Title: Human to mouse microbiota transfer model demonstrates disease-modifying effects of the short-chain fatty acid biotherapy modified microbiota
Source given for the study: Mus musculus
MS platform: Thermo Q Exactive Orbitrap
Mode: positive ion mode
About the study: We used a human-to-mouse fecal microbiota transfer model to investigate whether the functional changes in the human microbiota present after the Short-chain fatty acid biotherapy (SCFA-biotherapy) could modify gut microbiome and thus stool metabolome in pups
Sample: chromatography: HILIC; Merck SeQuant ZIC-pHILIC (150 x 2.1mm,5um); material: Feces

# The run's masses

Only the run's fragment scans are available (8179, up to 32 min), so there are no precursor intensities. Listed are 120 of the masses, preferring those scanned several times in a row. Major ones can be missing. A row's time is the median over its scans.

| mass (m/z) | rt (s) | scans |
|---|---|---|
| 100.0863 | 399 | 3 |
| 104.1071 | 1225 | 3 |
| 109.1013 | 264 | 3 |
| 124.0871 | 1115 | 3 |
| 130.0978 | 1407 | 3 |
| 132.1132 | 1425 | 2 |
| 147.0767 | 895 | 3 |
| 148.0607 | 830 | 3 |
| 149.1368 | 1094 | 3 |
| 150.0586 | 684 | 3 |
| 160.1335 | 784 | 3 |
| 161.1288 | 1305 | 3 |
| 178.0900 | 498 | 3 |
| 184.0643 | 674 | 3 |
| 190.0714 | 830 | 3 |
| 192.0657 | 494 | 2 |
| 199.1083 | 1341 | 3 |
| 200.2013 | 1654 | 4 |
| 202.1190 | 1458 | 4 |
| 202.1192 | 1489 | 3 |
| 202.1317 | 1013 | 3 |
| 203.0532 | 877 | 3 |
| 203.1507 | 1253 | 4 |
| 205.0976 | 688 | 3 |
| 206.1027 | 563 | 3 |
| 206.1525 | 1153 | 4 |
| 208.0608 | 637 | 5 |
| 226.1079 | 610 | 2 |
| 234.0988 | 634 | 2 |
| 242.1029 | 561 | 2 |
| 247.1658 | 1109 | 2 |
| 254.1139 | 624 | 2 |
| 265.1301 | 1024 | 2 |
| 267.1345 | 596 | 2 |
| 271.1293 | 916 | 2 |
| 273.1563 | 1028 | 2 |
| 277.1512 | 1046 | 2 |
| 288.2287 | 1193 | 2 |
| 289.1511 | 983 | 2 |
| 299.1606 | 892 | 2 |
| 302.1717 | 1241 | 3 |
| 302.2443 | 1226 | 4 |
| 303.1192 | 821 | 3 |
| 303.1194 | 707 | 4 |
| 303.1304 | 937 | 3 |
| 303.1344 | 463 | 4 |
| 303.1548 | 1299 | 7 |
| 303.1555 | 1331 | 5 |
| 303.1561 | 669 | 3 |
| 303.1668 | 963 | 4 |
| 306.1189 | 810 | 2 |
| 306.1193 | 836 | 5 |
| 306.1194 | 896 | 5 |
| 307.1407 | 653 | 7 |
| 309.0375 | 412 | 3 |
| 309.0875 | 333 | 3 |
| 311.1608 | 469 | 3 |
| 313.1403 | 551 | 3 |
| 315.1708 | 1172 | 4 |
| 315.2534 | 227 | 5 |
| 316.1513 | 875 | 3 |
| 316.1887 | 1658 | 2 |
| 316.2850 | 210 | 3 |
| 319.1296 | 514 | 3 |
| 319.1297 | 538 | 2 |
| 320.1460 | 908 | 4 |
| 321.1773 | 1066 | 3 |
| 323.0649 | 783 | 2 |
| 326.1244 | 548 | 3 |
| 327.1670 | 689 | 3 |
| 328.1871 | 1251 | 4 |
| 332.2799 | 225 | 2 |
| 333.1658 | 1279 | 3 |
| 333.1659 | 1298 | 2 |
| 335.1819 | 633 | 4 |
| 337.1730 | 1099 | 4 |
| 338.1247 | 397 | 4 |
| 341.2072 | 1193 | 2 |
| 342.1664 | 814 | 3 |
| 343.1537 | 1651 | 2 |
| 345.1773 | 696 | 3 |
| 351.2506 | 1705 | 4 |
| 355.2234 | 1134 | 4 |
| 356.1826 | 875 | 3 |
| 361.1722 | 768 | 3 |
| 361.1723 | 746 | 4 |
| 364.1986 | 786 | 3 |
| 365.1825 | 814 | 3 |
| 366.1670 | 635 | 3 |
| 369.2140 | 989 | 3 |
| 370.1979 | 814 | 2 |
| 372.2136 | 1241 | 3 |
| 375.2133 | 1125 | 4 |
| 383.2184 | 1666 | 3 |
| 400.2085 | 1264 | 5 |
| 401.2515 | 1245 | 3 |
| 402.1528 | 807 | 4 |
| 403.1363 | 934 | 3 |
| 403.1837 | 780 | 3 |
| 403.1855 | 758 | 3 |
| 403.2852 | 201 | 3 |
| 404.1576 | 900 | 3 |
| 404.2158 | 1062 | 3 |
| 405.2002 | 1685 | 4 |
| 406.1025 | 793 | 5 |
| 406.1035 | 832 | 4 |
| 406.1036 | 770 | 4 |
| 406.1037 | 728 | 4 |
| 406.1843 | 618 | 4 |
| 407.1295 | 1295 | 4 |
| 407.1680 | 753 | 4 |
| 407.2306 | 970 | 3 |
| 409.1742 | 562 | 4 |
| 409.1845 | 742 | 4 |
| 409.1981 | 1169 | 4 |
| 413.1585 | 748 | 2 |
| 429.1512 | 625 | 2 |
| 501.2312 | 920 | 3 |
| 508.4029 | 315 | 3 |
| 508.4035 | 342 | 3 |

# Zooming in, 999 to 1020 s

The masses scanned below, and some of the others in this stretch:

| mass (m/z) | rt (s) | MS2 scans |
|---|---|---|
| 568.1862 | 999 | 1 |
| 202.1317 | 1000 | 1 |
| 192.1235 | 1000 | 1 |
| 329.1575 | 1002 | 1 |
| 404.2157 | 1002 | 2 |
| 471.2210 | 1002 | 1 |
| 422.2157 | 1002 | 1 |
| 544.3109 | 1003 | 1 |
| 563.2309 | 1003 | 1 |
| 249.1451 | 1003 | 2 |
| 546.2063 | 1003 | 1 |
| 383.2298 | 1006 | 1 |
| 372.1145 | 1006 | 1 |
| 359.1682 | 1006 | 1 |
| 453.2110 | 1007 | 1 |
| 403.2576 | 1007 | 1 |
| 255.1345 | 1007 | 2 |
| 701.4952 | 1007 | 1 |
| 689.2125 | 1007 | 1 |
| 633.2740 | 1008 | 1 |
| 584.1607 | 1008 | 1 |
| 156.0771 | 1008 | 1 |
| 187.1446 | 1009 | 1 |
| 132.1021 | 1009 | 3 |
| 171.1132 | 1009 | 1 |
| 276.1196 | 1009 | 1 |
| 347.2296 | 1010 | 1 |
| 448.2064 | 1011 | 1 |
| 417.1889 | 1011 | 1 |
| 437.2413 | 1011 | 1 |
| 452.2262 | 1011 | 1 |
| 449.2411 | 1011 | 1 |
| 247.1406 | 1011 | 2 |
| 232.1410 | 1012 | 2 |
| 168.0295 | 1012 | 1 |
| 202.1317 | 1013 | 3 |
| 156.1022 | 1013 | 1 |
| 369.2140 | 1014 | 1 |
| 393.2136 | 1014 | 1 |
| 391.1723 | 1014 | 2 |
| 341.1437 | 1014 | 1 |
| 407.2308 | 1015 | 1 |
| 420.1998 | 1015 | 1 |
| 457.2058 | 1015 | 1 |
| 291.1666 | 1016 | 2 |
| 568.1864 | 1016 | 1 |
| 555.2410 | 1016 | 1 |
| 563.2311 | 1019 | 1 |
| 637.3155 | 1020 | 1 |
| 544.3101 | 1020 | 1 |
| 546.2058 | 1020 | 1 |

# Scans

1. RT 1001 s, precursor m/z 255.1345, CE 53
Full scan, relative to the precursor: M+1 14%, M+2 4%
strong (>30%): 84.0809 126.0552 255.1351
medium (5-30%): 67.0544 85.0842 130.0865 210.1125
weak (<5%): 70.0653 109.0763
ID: Ion C12H19N2O4+, likely [M+H]+ of C12H18N2O4; structure open. Estimated probability 0.72. Likely class: Carboxylic acids and derivatives.
Possible structures (probability):
- NC(CCCC[n+]1cc(O)cc(CO)c1)C(=O)O as [M]+: 0.12
- Pyridosine, Cc1cc(=O)c(O)cn1CCCCC(N)C(=O)O as [M+H]+: 0.10
- Cc1c(O)c(=O)ccn1CCCCC(N)C(=O)O as [M+H]+: 0.04
- not listed: 0.74
Peak assignments:
- 255.1351 precursor
- 210.1125 C11H16NO3+ loss of CH3NO
- 130.0865 C6H12NO2+
- 126.0552 C6H8NO2+
- 84.0809 C5H10N+
- 70.0653 C4H8N+
- 67.0544 C5H7+

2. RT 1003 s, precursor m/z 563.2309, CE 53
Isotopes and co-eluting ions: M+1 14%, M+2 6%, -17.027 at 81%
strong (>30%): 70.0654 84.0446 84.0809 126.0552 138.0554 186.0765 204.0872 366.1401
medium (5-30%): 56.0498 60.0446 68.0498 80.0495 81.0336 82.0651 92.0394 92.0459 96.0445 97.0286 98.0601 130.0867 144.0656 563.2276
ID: Tentatively CC(=O)NC1C(OC2OC(CO)C(OC3OC(CO)C(O)C(O)C3O)C(O)C2O)OC(CO)C(O)C1O or a related isomer (C20H35NO16, [M+NH4]+). Estimated probability 0.51. Likely class: Organooxygen compounds.
Peak assignments:
- 563.2276 precursor
- 366.1401 C14H24NO10+
- 204.0872 C8H14NO5+
- 186.0765 C8H12NO4+
- 144.0656 C6H10NO3+
- 138.0554 C7H8NO2+
- 130.0867 C6H12NO2+
- 126.0552 C6H8NO2+
- 98.0601 C5H8NO+
- 97.0286 C5H5O2+
- 96.0445 C5H6NO+
- 84.0809 C5H10N+
- 84.0446 C4H6NO+
- 82.0651 C5H8N+
- 81.0336 C5H5O+
- 80.0495 C5H6N+
- 70.0654 C4H8N+
- 68.0498 C4H6N+
- 60.0446 C2H6NO+
- 56.0498 C3H6N+

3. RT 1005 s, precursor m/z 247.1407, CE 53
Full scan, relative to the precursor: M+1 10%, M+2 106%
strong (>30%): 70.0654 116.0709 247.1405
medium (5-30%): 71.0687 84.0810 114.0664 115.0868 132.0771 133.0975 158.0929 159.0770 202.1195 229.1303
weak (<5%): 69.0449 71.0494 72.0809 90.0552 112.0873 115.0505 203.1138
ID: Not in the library, but it fragments like Targinine (CN=C(N)NCCCC(N)C(=O)O) offset by +58.0055 = +C2H2O2. So [M+H]+ of C9H18N4O4. The link is tentative.
Peak assignments:
- 247.1405 precursor
- 229.1303 C9H17N4O3+ loss of H2O
- 202.1195 C8H16N3O3+ loss of CH3NO
- 158.0929 C6H12N3O2+ loss of C3H7NO2
- 133.0975 C5H13N2O2+
- 132.0771 C4H10N3O2+
- 116.0709 C5H10NO2+
- 115.0868 C5H11N2O+
- 115.0505 C4H7N2O2+
- 112.0873 C5H10N3+
- 72.0809 C4H10N+
- 71.0494 C4H7O+
- 70.0654 C4H8N+

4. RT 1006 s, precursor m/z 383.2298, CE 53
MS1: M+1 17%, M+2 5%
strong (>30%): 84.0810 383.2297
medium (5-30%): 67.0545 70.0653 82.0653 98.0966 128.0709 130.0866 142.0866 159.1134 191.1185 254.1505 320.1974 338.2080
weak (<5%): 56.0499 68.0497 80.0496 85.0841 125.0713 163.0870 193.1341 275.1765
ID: Ion C18H31N4O5+, likely [M+H]+ of C18H30N4O5; structure open. Estimated probability 0.76.
Peak assignments:
- 383.2297 precursor
- 338.2080 C17H28N3O4+ loss of CH3NO
- 320.1974 C17H26N3O3+ loss of CH5NO2
- 275.1765 C16H23N2O2+
- 254.1505 C12H20N3O3+
- 193.1341 C11H17N2O+
- 191.1185 C11H15N2O+
- 163.0870 C9H11N2O+
- 159.1134 C7H15N2O2+
- 142.0866 C7H12NO2+
- 130.0866 C6H12NO2+
- 128.0709 C6H10NO2+
- 125.0713 C6H9N2O+
- 98.0966 C6H12N+
- 84.0810 C5H10N+
- 82.0653 C5H8N+
- 70.0653 C4H8N+
- 67.0545 C5H7+
- 56.0499 C3H6N+

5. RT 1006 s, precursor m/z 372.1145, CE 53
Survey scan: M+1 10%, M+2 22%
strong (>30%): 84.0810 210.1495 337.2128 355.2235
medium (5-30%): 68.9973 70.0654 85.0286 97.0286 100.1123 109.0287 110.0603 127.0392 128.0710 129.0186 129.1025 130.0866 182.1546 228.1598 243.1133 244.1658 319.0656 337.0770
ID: Losses from the precursor: H2O + NH3 to 337.0770. Low-mass fragments fit 130.0866 C6H12NO2+, 129.1025 C6H13N2O+, 129.0186 C5H5O4+, 128.0710 C6H10NO2+, 127.0392 C6H7O3+, 110.0603 C6H8NO+, 109.0287 C6H5O2+, 100.1123 C6H14N+, 97.0286 C5H5O2+, 85.0286 C4H5O2+, 84.0810 C5H10N+, 70.0654 C4H8N+. Often a marker: 84.0810 (lysine or pipecolate immonium), 70.0654 (proline immonium); isomers are possible. No formula scored well. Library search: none.

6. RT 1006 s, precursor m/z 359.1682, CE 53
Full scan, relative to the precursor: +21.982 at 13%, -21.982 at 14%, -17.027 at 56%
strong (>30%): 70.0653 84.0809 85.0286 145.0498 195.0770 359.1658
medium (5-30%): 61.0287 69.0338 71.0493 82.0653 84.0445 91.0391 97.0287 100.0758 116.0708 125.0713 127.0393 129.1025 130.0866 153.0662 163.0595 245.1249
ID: Low-mass fragments fit 153.0662 C7H9N2O2+, 145.0498 C6H9O4+, 130.0866 C6H12NO2+, 129.1025 C6H13N2O+, 127.0393 C6H7O3+, 125.0713 C6H9N2O+, 116.0708 C5H10NO2+, 100.0758 C5H10NO+, 97.0287 C5H5O2+, 91.0391 C3H7O3+, 85.0286 C4H5O2+, 84.0809 C5H10N+, 84.0445 C4H6NO+, 82.0653 C5H8N+, 71.0493 C4H7O+, 70.0653 C4H8N+, 69.0338 C4H5O+, 61.0287 C2H5O2+. Often a marker: 84.0809 (lysine or pipecolate immonium), 70.0653 (proline immonium); isomers are possible. Tentative formulas, best first: C13H23N6O6+ 0.46. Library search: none.

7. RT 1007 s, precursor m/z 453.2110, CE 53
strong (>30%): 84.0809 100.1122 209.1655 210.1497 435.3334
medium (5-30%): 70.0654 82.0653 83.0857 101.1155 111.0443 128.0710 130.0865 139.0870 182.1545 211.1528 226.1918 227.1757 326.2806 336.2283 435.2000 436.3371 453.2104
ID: Low-mass fragments fit 139.0870 C7H11N2O+, 130.0865 C6H12NO2+, 128.0710 C6H10NO2+, 111.0443 C6H7O2+, 100.1122 C6H14N+, 84.0809 C5H10N+, 83.0857 C6H11+, 82.0653 C5H8N+, 70.0654 C4H8N+. Often a marker: 84.0809 (lysine or pipecolate immonium), 70.0654 (proline immonium); isomers are possible. No formula scored well. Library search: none. The spectrum may be mixed.

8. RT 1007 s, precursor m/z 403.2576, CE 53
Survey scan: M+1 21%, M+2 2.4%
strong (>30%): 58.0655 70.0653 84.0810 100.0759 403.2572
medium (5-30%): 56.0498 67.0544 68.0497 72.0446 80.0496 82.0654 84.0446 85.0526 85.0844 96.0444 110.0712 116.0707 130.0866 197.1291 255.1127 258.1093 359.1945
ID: Low-mass fragments fit 130.0866 C6H12NO2+, 116.0707 C5H10NO2+, 110.0712 C5H8N3+, 100.0759 C5H10NO+, 96.0444 C5H6NO+, 84.0810 C5H10N+, 84.0446 C4H6NO+, 82.0654 C5H8N+, 80.0496 C5H6N+, 72.0446 C3H6NO+, 70.0653 C4H8N+, 68.0497 C4H6N+, 67.0544 C5H7+, 58.0655 C3H8N+, 56.0498 C3H6N+. Often a marker: 84.0810 (lysine or pipecolate immonium), 84.0446 (glutamate or glutamine fragment), 70.0653 (proline immonium); isomers are possible. No formula scored well. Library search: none.

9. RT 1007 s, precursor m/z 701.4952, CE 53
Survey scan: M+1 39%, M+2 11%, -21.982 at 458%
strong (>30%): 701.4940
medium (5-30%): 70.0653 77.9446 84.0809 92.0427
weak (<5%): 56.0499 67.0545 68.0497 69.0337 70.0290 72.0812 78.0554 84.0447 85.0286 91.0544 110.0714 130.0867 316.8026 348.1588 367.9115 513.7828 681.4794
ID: Low-mass fragments fit 130.0867 C6H12NO2+, 110.0714 C5H8N3+, 91.0544 C7H7+, 85.0286 C4H5O2+, 84.0809 C5H10N+, 84.0447 C4H6NO+, 78.0554 C2H8NO2+, 72.0812 C4H10N+, 70.0653 C4H8N+, 70.0290 C3H4NO+, 69.0337 C4H5O+, 68.0497 C4H6N+, 67.0545 C5H7+, 56.0499 C3H6N+. Often a marker: 91.0544 (benzyl or tropylium), 84.0809 (lysine or pipecolate immonium), 84.0447 (glutamate or glutamine fragment); isomers are possible. No formula scored well. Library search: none.

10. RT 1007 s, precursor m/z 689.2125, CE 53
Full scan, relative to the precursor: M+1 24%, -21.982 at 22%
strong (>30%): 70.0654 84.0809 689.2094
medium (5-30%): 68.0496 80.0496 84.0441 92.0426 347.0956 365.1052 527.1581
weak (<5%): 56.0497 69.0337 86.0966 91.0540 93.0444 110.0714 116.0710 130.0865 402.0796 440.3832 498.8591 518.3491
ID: Losses from the precursor: C6H10O5 to 527.1581, C12H20O10 to 365.1052. Low-mass fragments fit 130.0865 C6H12NO2+, 116.0710 C5H10NO2+, 110.0714 C5H8N3+, 91.0540 C7H7+, 86.0966 C5H12N+, 84.0809 C5H10N+, 84.0441 C4H6NO+, 80.0496 C5H6N+, 70.0654 C4H8N+, 69.0337 C4H5O+, 68.0496 C4H6N+, 56.0497 C3H6N+. Often a marker: 84.0809 (lysine or pipecolate immonium), 84.0441 (glutamate or glutamine fragment), 70.0654 (proline immonium); isomers are possible. Tentative formulas, best first: C22H37N6O19+ 0.08. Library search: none.

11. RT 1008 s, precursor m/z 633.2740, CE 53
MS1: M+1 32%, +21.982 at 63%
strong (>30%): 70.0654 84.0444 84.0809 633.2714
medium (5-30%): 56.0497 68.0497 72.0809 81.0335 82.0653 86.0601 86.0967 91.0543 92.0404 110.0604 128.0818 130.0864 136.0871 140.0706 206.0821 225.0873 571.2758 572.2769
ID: Low-mass fragments fit 140.0706 C7H10NO2+, 136.0871 C7H10N3+, 130.0864 C6H12NO2+, 128.0818 C5H10N3O+, 110.0604 C6H8NO+, 91.0543 C7H7+, 86.0967 C5H12N+, 86.0601 C4H8NO+, 84.0809 C5H10N+, 84.0444 C4H6NO+, 82.0653 C5H8N+, 81.0335 C5H5O+, 72.0809 C4H10N+, 70.0654 C4H8N+, 68.0497 C4H6N+, 56.0497 C3H6N+. Often a marker: 86.0967 (leucine or isoleucine immonium), 84.0809 (lysine or pipecolate immonium), 84.0444 (glutamate or glutamine fragment); isomers are possible. Tentative formulas, best first: C32H40F3N4O4S+ 0.15. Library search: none.

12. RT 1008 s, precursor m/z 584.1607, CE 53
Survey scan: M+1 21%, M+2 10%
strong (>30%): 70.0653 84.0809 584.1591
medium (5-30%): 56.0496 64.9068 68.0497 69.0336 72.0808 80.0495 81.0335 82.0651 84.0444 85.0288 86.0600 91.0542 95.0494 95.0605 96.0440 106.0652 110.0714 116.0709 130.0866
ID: Elutes with scan 2, and the two masses fit one molecule, C20H35NO16, as [M+NH4]+ there and [M+K]+ here. So this ion is probably C20H35KNO16+.
Peak assignments:
- 584.1591 precursor
- 130.0866 C6H12NO2+
- 116.0709 C5H10NO2+
- 106.0652 C7H8N+
- 96.0440 C5H6NO+
- 95.0494 C6H7O+
- 91.0542 C7H7+
- 86.0600 C4H8NO+
- 85.0288 C4H5O2+
- 84.0809 C5H10N+
- 84.0444 C4H6NO+
- 82.0651 C5H8N+
- 81.0335 C5H5O+
- 80.0495 C5H6N+
- 72.0808 C4H10N+
- 70.0653 C4H8N+
- 69.0336 C4H5O+
- 68.0497 C4H6N+
- 56.0496 C3H6N+

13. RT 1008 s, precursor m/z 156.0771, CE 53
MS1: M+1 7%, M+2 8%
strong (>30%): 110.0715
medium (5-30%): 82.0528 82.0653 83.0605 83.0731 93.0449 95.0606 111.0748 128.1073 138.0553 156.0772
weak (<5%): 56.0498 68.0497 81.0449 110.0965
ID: Level 3: C6H9N3O2 | [M+H]+ | histidine or isomer | NC(Cc1cnc[nH]1)C(=O)O. Class: Organic acids and derivatives > Carboxylic acids and derivatives.
Peak assignments:
- 156.0772 precursor
- 110.0715 C5H8N3+ loss of CH2O2
- 95.0606 C5H7N2+ loss of CH3NO2
- 93.0449 C5H5N2+ loss of CH5NO2
- 83.0605 C4H7N2+ loss of C2H3NO2
- 81.0449 C4H5N2+ loss of C2H5NO2
- 68.0497 C4H6N+ loss of C2H4N2O2
- 56.0498 C3H6N+

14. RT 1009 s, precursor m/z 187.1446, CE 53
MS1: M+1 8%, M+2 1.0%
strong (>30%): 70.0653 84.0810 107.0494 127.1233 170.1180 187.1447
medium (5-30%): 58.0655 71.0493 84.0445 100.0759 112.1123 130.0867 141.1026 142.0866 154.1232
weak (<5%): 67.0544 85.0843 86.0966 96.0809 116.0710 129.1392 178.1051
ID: Ion C9H19N2O2+, likely [M+H]+ of C9H18N2O2; structure open. Estimated probability 0.89.
Possible structures for C9H18N2O2 [M+H]+ (probability):
- 2-[1-(3-aminopropyl)pyrrolidin-2-yl]acetic acid, NCCCN1CCCC1CC(=O)O: 0.44
- not listed: 0.56
Peak assignments:
- 187.1447 precursor
- 170.1180 C9H16NO2+ loss of NH3
- 142.0866 C7H12NO2+ loss of C2H7N
- 141.1026 C7H13N2O+ loss of C2H6O
- 130.0867 C6H12NO2+ loss of C3H7N
- 129.1392 C7H17N2+ loss of C2H2O2
- 127.1233 C7H15N2+ loss of C2H4O2
- 116.0710 C5H10NO2+ loss of C4H9N
- 112.1123 C7H14N+ loss of C2H5NO2
- 100.0759 C5H10NO+ loss of C4H9NO
- 96.0809 C6H10N+ loss of C3H9NO2
- 86.0966 C5H12N+
- 84.0810 C5H10N+
- 84.0445 C4H6NO+
- 71.0493 C4H7O+
- 70.0653 C4H8N+
- 67.0544 C5H7+
- 58.0655 C3H8N+

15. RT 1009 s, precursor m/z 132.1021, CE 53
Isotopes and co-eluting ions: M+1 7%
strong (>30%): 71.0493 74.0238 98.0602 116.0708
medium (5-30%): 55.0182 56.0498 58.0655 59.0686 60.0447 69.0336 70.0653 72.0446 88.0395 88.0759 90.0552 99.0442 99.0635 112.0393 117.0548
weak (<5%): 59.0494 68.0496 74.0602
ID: Ion formula C6H14NO2+; adduct and structure open. May be an in-source fragment. Estimated probability 1.00.
Peak assignments:
- 116.0708 C5H10NO2+ loss of CH4
- 98.0602 C5H8NO+
- 90.0552 C3H8NO2+ loss of C3H6
- 88.0759 C4H10NO+ loss of C2H4O
- 88.0395 C3H6NO2+ loss of C3H8
- 74.0238 C2H4NO2+ loss of C4H10
- 72.0446 C3H6NO+ loss of C3H8O
- 71.0493 C4H7O+ loss of C2H7NO
- 70.0653 C4H8N+ loss of C2H6O2
- 69.0336 C4H5O+
- 68.0496 C4H6N+
- 60.0447 C2H6NO+ loss of C4H8O
- 58.0655 C3H8N+ loss of C3H6O2
- 56.0498 C3H6N+ loss of C3H8O2
- 55.0182 C3H3O+

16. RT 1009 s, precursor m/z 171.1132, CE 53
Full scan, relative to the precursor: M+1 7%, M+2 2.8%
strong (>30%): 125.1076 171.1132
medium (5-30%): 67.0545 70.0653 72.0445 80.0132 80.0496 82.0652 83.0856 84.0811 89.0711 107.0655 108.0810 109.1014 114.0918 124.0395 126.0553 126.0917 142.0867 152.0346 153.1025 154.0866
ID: Ion C8H15N2O2+, likely [M+H]+ of C8H14N2O2; structure open. Estimated probability 0.72. Likely class: Carboxylic acids and derivatives.
Peak assignments:
- 171.1132 precursor
- 154.0866 C8H12NO2+ loss of NH3
- 153.1025 C8H13N2O+ loss of H2O
- 142.0867 C7H12NO2+ loss of CH3N
- 126.0917 C7H12NO+ loss of CH3NO
- 126.0553 C6H8NO2+ loss of C2H7N
- 125.1076 C7H13N2+ loss of CH2O2
- 114.0918 C6H12NO+ loss of C2H3NO
- 108.0810 C7H10N+ loss of CH5NO2
- 89.0711 C3H9N2O+ loss of C5H6O
- 84.0811 C5H10N+ loss of C3H5NO2
- 83.0856 C6H11+ loss of C2H4N2O2
- 82.0652 C5H8N+ loss of C3H7NO2
- 80.0496 C5H6N+ loss of C3H9NO2
- 80.0132 C4H2NO+
- 72.0445 C3H6NO+ loss of C5H9NO
- 70.0653 C4H8N+
- 67.0545 C5H7+

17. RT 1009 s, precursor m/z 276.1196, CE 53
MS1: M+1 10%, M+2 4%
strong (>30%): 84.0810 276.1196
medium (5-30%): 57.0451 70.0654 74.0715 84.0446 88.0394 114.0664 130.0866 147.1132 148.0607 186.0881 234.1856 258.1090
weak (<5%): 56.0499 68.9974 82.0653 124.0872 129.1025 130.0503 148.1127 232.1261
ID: Ion formula C10H18N3O6+; adduct and structure open. Estimated probability 0.94.
Peak assignments:
- 276.1196 precursor
- 258.1090 C10H16N3O5+ loss of H2O
- 186.0881 C7H12N3O3+ loss of C3H6O3
- 148.0607 C5H10NO4+
- 147.1132 C6H15N2O2+
- 130.0866 C6H12NO2+
- 130.0503 C5H8NO3+
- 129.1025 C6H13N2O+
- 124.0872 C6H10N3+
- 114.0664 C4H8N3O+
- 88.0394 C3H6NO2+
- 84.0810 C5H10N+
- 84.0446 C4H6NO+
- 82.0653 C5H8N+
- 70.0654 C4H8N+
- 68.9974 C3HO2+
- 57.0451 C2H5N2+
- 56.0499 C3H6N+

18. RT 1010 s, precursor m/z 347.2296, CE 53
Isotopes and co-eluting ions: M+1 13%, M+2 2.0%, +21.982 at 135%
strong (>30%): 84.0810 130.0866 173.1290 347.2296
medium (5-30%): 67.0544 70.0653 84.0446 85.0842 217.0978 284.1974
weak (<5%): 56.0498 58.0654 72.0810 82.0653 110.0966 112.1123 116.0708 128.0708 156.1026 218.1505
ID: Tentative composition C15H31N4O5+. Estimated probability 0.57.
Possible structures for C15H30N4O5 [M+H]+ (probability):
- threonylvalyllysine, CC(C)C(NC(=O)C(N)C(C)O)C(=O)NC(CCCCN)C(=O)O: 0.07
- CC(O)C(=O)NC(CCCCN)C(=O)NC(CCCCN)C(=O)O (in silico): 0.05
- serylleucyllysine, CC(C)CC(NC(=O)C(N)CO)C(=O)NC(CCCCN)C(=O)O: 0.03
- not listed: 0.85
Peak assignments:
- 347.2296 precursor
- 284.1974 C14H26N3O3+ loss of CH5NO2
- 173.1290 C8H17N2O2+
- 156.1026 C8H14NO2+
- 130.0866 C6H12NO2+
- 116.0708 C5H10NO2+
- 110.0966 C7H12N+
- 84.0810 C5H10N+
- 84.0446 C4H6NO+
- 70.0653 C4H8N+
- 67.0544 C5H7+
- 58.0654 C3H8N+
- 56.0498 C3H6N+

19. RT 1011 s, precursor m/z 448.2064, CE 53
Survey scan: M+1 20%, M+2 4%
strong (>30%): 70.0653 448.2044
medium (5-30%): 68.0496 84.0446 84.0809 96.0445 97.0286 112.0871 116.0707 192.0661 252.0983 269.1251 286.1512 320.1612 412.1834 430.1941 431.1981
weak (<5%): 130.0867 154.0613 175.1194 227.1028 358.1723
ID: Low-mass fragments fit 154.0613 C6H8N3O2+, 130.0867 C6H12NO2+, 116.0707 C5H10NO2+, 112.0871 C5H10N3+, 97.0286 C5H5O2+, 96.0445 C5H6NO+, 84.0809 C5H10N+, 84.0446 C4H6NO+, 70.0653 C4H8N+, 68.0496 C4H6N+. Often a marker: 84.0809 (lysine or pipecolate immonium), 84.0446 (glutamate or glutamine fragment), 70.0653 (proline immonium); isomers are possible. Tentative formulas, best first: C20H31N3NaO7+ 0.46. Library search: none.

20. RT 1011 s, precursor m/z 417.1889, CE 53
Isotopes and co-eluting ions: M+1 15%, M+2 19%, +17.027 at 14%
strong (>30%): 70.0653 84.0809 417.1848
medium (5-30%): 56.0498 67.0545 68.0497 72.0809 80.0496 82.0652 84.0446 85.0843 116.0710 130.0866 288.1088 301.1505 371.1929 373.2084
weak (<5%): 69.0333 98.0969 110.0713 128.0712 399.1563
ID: Low-mass fragments fit 130.0866 C6H12NO2+, 116.0710 C5H10NO2+, 84.0809 C5H10N+, 84.0446 C4H6NO+, 82.0652 C5H8N+, 80.0496 C5H6N+, 72.0809 C4H10N+, 70.0653 C4H8N+, 68.0497 C4H6N+, 67.0545 C5H7+, 56.0498 C3H6N+. Often a marker: 84.0809 (lysine or pipecolate immonium), 70.0653 (proline immonium); isomers are possible. No formula scored well. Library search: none.

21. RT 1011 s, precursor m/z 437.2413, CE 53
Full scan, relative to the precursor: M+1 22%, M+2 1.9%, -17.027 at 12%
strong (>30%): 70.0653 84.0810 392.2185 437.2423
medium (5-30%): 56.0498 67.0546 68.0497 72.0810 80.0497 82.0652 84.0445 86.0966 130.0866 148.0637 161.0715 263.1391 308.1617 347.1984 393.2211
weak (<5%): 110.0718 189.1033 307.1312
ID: Low-mass fragments fit 130.0866 C6H12NO2+, 86.0966 C5H12N+, 84.0810 C5H10N+, 84.0445 C4H6NO+, 82.0652 C5H8N+, 80.0497 C5H6N+, 72.0810 C4H10N+, 70.0653 C4H8N+, 68.0497 C4H6N+, 67.0546 C5H7+, 56.0498 C3H6N+. Often a marker: 84.0810 (lysine or pipecolate immonium), 70.0653 (proline immonium); isomers are possible. No formula scored well. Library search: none.

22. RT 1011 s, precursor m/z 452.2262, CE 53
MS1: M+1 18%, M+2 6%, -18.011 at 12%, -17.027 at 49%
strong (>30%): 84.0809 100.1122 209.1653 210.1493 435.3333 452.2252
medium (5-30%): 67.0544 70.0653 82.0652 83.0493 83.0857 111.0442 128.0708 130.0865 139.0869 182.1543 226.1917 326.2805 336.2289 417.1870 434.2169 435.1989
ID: Losses from the precursor: NH3 to 435.1989. Tentative formulas, best first: C19H30N7O6+ 0.52. Top candidate: [M+H]+ of C19H29N7O6. Under C19H30N7O6+: fragments: 435.1989 C19H27N6O6+, 434.2169 C19H28N7O5+, 226.1917 C12H24N3O+, 210.1493 C12H20NO2+, 209.1653 C12H21N2O+, 182.1543 C11H20NO+, 139.0869 C7H11N2O+, 130.0865 C6H12NO2+, 128.0708 C6H10NO2+, 111.0442 C6H7O2+, 100.1122 C6H14N+, 84.0809 C5H10N+, 83.0857 C6H11+, 83.0493 C5H7O+, 82.0652 C5H8N+, 70.0653 C4H8N+, 67.0544 C5H7+. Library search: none.

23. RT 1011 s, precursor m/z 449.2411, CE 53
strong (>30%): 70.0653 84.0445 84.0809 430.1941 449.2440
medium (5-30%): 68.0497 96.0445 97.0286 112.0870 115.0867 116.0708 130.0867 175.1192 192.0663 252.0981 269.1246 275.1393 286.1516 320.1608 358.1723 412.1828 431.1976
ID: Low-mass fragments fit 130.0867 C6H12NO2+, 116.0708 C5H10NO2+, 115.0867 C5H11N2O+, 112.0870 C5H10N3+, 97.0286 C5H5O2+, 96.0445 C5H6NO+, 84.0809 C5H10N+, 84.0445 C4H6NO+, 70.0653 C4H8N+, 68.0497 C4H6N+. Often a marker: 84.0809 (lysine or pipecolate immonium), 84.0445 (glutamate or glutamine fragment), 70.0653 (proline immonium); isomers are possible. No formula scored well. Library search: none. The spectrum may be mixed.

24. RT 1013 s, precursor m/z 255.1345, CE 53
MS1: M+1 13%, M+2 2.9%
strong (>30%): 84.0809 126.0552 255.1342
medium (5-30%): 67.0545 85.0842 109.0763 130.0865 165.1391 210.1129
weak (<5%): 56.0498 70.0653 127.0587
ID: Ion C12H19N2O4+, likely [M+H]+ of C12H18N2O4; structure open. Estimated probability 0.72. Likely class: Carboxylic acids and derivatives.
Possible structures (probability):
- NC(CCCC[n+]1cc(O)cc(CO)c1)C(=O)O as [M]+: 0.12
- Pyridosine, Cc1cc(=O)c(O)cn1CCCCC(N)C(=O)O as [M+H]+: 0.10
- Cc1c(O)c(=O)ccn1CCCCC(N)C(=O)O as [M+H]+: 0.04
- not listed: 0.74
Peak assignments:
- 255.1342 precursor
- 210.1129 C11H16NO3+ loss of CH3NO
- 165.1391 C10H17N2+ loss of C2H2O4
- 130.0865 C6H12NO2+
- 126.0552 C6H8NO2+
- 109.0763 C6H9N2+
- 84.0809 C5H10N+
- 67.0545 C5H7+
- 56.0498 C3H6N+

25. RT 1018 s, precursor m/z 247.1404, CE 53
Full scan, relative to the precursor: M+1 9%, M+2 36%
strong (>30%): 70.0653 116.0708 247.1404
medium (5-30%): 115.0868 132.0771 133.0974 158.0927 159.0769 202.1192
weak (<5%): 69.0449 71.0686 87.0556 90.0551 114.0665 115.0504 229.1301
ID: Level 3: related to the [M+H]+ ion of Targinine, CN=C(N)NCCCC(N)C(=O)O, with +C2H2O2 (+58.0055 Da). That gives C9H18N4O4 ([M+H]+). The link is tentative.
Peak assignments:
- 247.1404 precursor
- 229.1301 C9H17N4O3+ loss of H2O
- 202.1192 C8H16N3O3+ loss of CH3NO
- 158.0927 C6H12N3O2+ loss of C3H7NO2
- 133.0974 C5H13N2O2+
- 132.0771 C4H10N3O2+
- 116.0708 C5H10NO2+
- 115.0868 C5H11N2O+
- 115.0504 C4H7N2O2+
- 70.0653 C4H8N+

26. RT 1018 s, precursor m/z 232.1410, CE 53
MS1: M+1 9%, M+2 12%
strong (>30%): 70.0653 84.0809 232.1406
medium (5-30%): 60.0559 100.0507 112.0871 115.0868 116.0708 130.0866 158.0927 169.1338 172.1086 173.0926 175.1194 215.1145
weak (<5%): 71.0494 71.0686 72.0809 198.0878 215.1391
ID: Tentatively Gly-Arg, N=C(N)NCCCC(NC(=O)CN)C(=O)O or a related isomer (C8H17N5O3, [M+H]+). Estimated probability 0.63. Likely class: Carboxylic acids and derivatives.
Peak assignments:
- 232.1406 precursor
- 215.1145 C8H15N4O3+ loss of NH3
- 175.1194 C6H15N4O2+ loss of C2H3NO
- 173.0926 C7H13N2O3+ loss of CH5N3
- 172.1086 C7H14N3O2+ loss of CH4N2O
- 158.0927 C6H12N3O2+ loss of C2H6N2O
- 130.0866 C6H12NO2+
- 116.0708 C5H10NO2+
- 115.0868 C5H11N2O+
- 112.0871 C5H10N3+
- 100.0507 C3H6N3O+
- 84.0809 C5H10N+
- 72.0809 C4H10N+
- 71.0494 C4H7O+
- 70.0653 C4H8N+

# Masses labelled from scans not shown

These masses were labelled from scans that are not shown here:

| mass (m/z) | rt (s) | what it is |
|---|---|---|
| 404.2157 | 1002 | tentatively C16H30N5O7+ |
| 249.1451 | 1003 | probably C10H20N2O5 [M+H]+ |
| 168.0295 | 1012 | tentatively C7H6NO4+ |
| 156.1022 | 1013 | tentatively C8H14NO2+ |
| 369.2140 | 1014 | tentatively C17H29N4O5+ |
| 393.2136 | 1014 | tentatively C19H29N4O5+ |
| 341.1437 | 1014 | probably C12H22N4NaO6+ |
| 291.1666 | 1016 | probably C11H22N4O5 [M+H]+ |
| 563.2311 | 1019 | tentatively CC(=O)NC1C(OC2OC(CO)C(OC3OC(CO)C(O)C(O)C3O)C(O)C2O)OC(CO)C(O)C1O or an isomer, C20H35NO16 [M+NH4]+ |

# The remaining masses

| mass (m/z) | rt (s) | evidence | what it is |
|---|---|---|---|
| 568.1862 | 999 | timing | probably [M+Na]+ of the molecule that gives 563.2309 (C20H35NO16) |
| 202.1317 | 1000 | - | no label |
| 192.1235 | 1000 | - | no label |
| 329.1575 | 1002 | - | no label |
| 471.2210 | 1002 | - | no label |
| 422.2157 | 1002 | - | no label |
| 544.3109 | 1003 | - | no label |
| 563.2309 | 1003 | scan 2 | tentatively CC(=O)NC1C(OC2OC(CO)C(OC3OC(CO)C(O)C(O)C3O)C(O)C2O)OC(CO)C(O)C1O or an isomer, C20H35NO16 [M+NH4]+ |
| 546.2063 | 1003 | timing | probably [M+H]+ of the molecule that gives 563.2309 (C20H35NO16) |
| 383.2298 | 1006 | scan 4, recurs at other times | probably C18H30N4O5 [M+H]+ (perhaps background, or a peak's tail) |
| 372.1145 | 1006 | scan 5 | no label |
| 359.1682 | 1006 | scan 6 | no label |
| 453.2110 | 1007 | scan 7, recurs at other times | no label (perhaps background, or a peak's tail) |
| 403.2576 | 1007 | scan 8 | no label |
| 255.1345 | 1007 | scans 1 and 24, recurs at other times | probably C12H18N2O4 [M+H]+ (perhaps background, or a peak's tail) |
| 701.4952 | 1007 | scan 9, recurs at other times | no label (perhaps background, or a peak's tail) |
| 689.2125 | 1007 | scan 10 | no label |
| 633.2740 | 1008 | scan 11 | no label |
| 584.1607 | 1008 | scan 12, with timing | probably [M+K]+ of the molecule that gives 563.2309 (C20H35NO16) |
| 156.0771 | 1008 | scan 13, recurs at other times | tentatively histidine or an isomer, C6H9N3O2 [M+H]+ (perhaps background, or a peak's tail) |
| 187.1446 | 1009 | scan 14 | probably C9H18N2O2 [M+H]+ |
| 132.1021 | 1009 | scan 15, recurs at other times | C6H14NO2+ (perhaps background, or a peak's tail) |
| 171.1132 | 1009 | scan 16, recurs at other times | probably C8H14N2O2 [M+H]+ (perhaps background, or a peak's tail) |
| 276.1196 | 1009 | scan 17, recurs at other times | C10H18N3O6+ (perhaps background, or a peak's tail) |
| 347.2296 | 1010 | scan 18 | tentatively C15H31N4O5+ |
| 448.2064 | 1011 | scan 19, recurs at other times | no label (perhaps background, or a peak's tail) |
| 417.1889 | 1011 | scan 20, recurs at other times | no label (perhaps background, or a peak's tail) |
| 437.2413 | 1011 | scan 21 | no label |
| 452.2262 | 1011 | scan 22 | no label |
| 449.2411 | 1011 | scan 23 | no label |
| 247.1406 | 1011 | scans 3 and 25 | probably C9H18N4O4 [M+H]+ |
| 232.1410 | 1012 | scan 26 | tentatively Gly-Arg or an isomer, C8H17N5O3 [M+H]+ |
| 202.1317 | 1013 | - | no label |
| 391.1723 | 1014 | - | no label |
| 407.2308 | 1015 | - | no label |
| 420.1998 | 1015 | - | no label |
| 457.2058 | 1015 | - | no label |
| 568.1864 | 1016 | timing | probably [M+Na]+ of the molecule that gives 563.2311 (C20H35NO16) |
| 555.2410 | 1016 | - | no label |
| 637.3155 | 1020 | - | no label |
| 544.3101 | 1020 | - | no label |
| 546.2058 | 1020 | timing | probably [M+H]+ of the molecule that gives 563.2311 (C20H35NO16) |

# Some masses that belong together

- At 1003 s, 4 masses probably come from one molecule, tentatively CC(=O)NC1C(OC2OC(CO)C(OC3OC(CO)C(O)C(O)C3O)C(O)C2O)OC(CO)C(O)C1O or an isomer (C20H35NO16): 563.2309 [M+NH4]+, 546.2063 [M+H]+, 568.1862 [M+Na]+ and 584.1607 [M+K]+.
- At 1019 s, 3 masses probably come from one molecule, tentatively CC(=O)NC1C(OC2OC(CO)C(OC3OC(CO)C(O)C(O)C3O)C(O)C2O)OC(CO)C(O)C1O or an isomer (C20H35NO16): 563.2311 [M+NH4]+, 546.2058 [M+H]+ and 568.1864 [M+Na]+.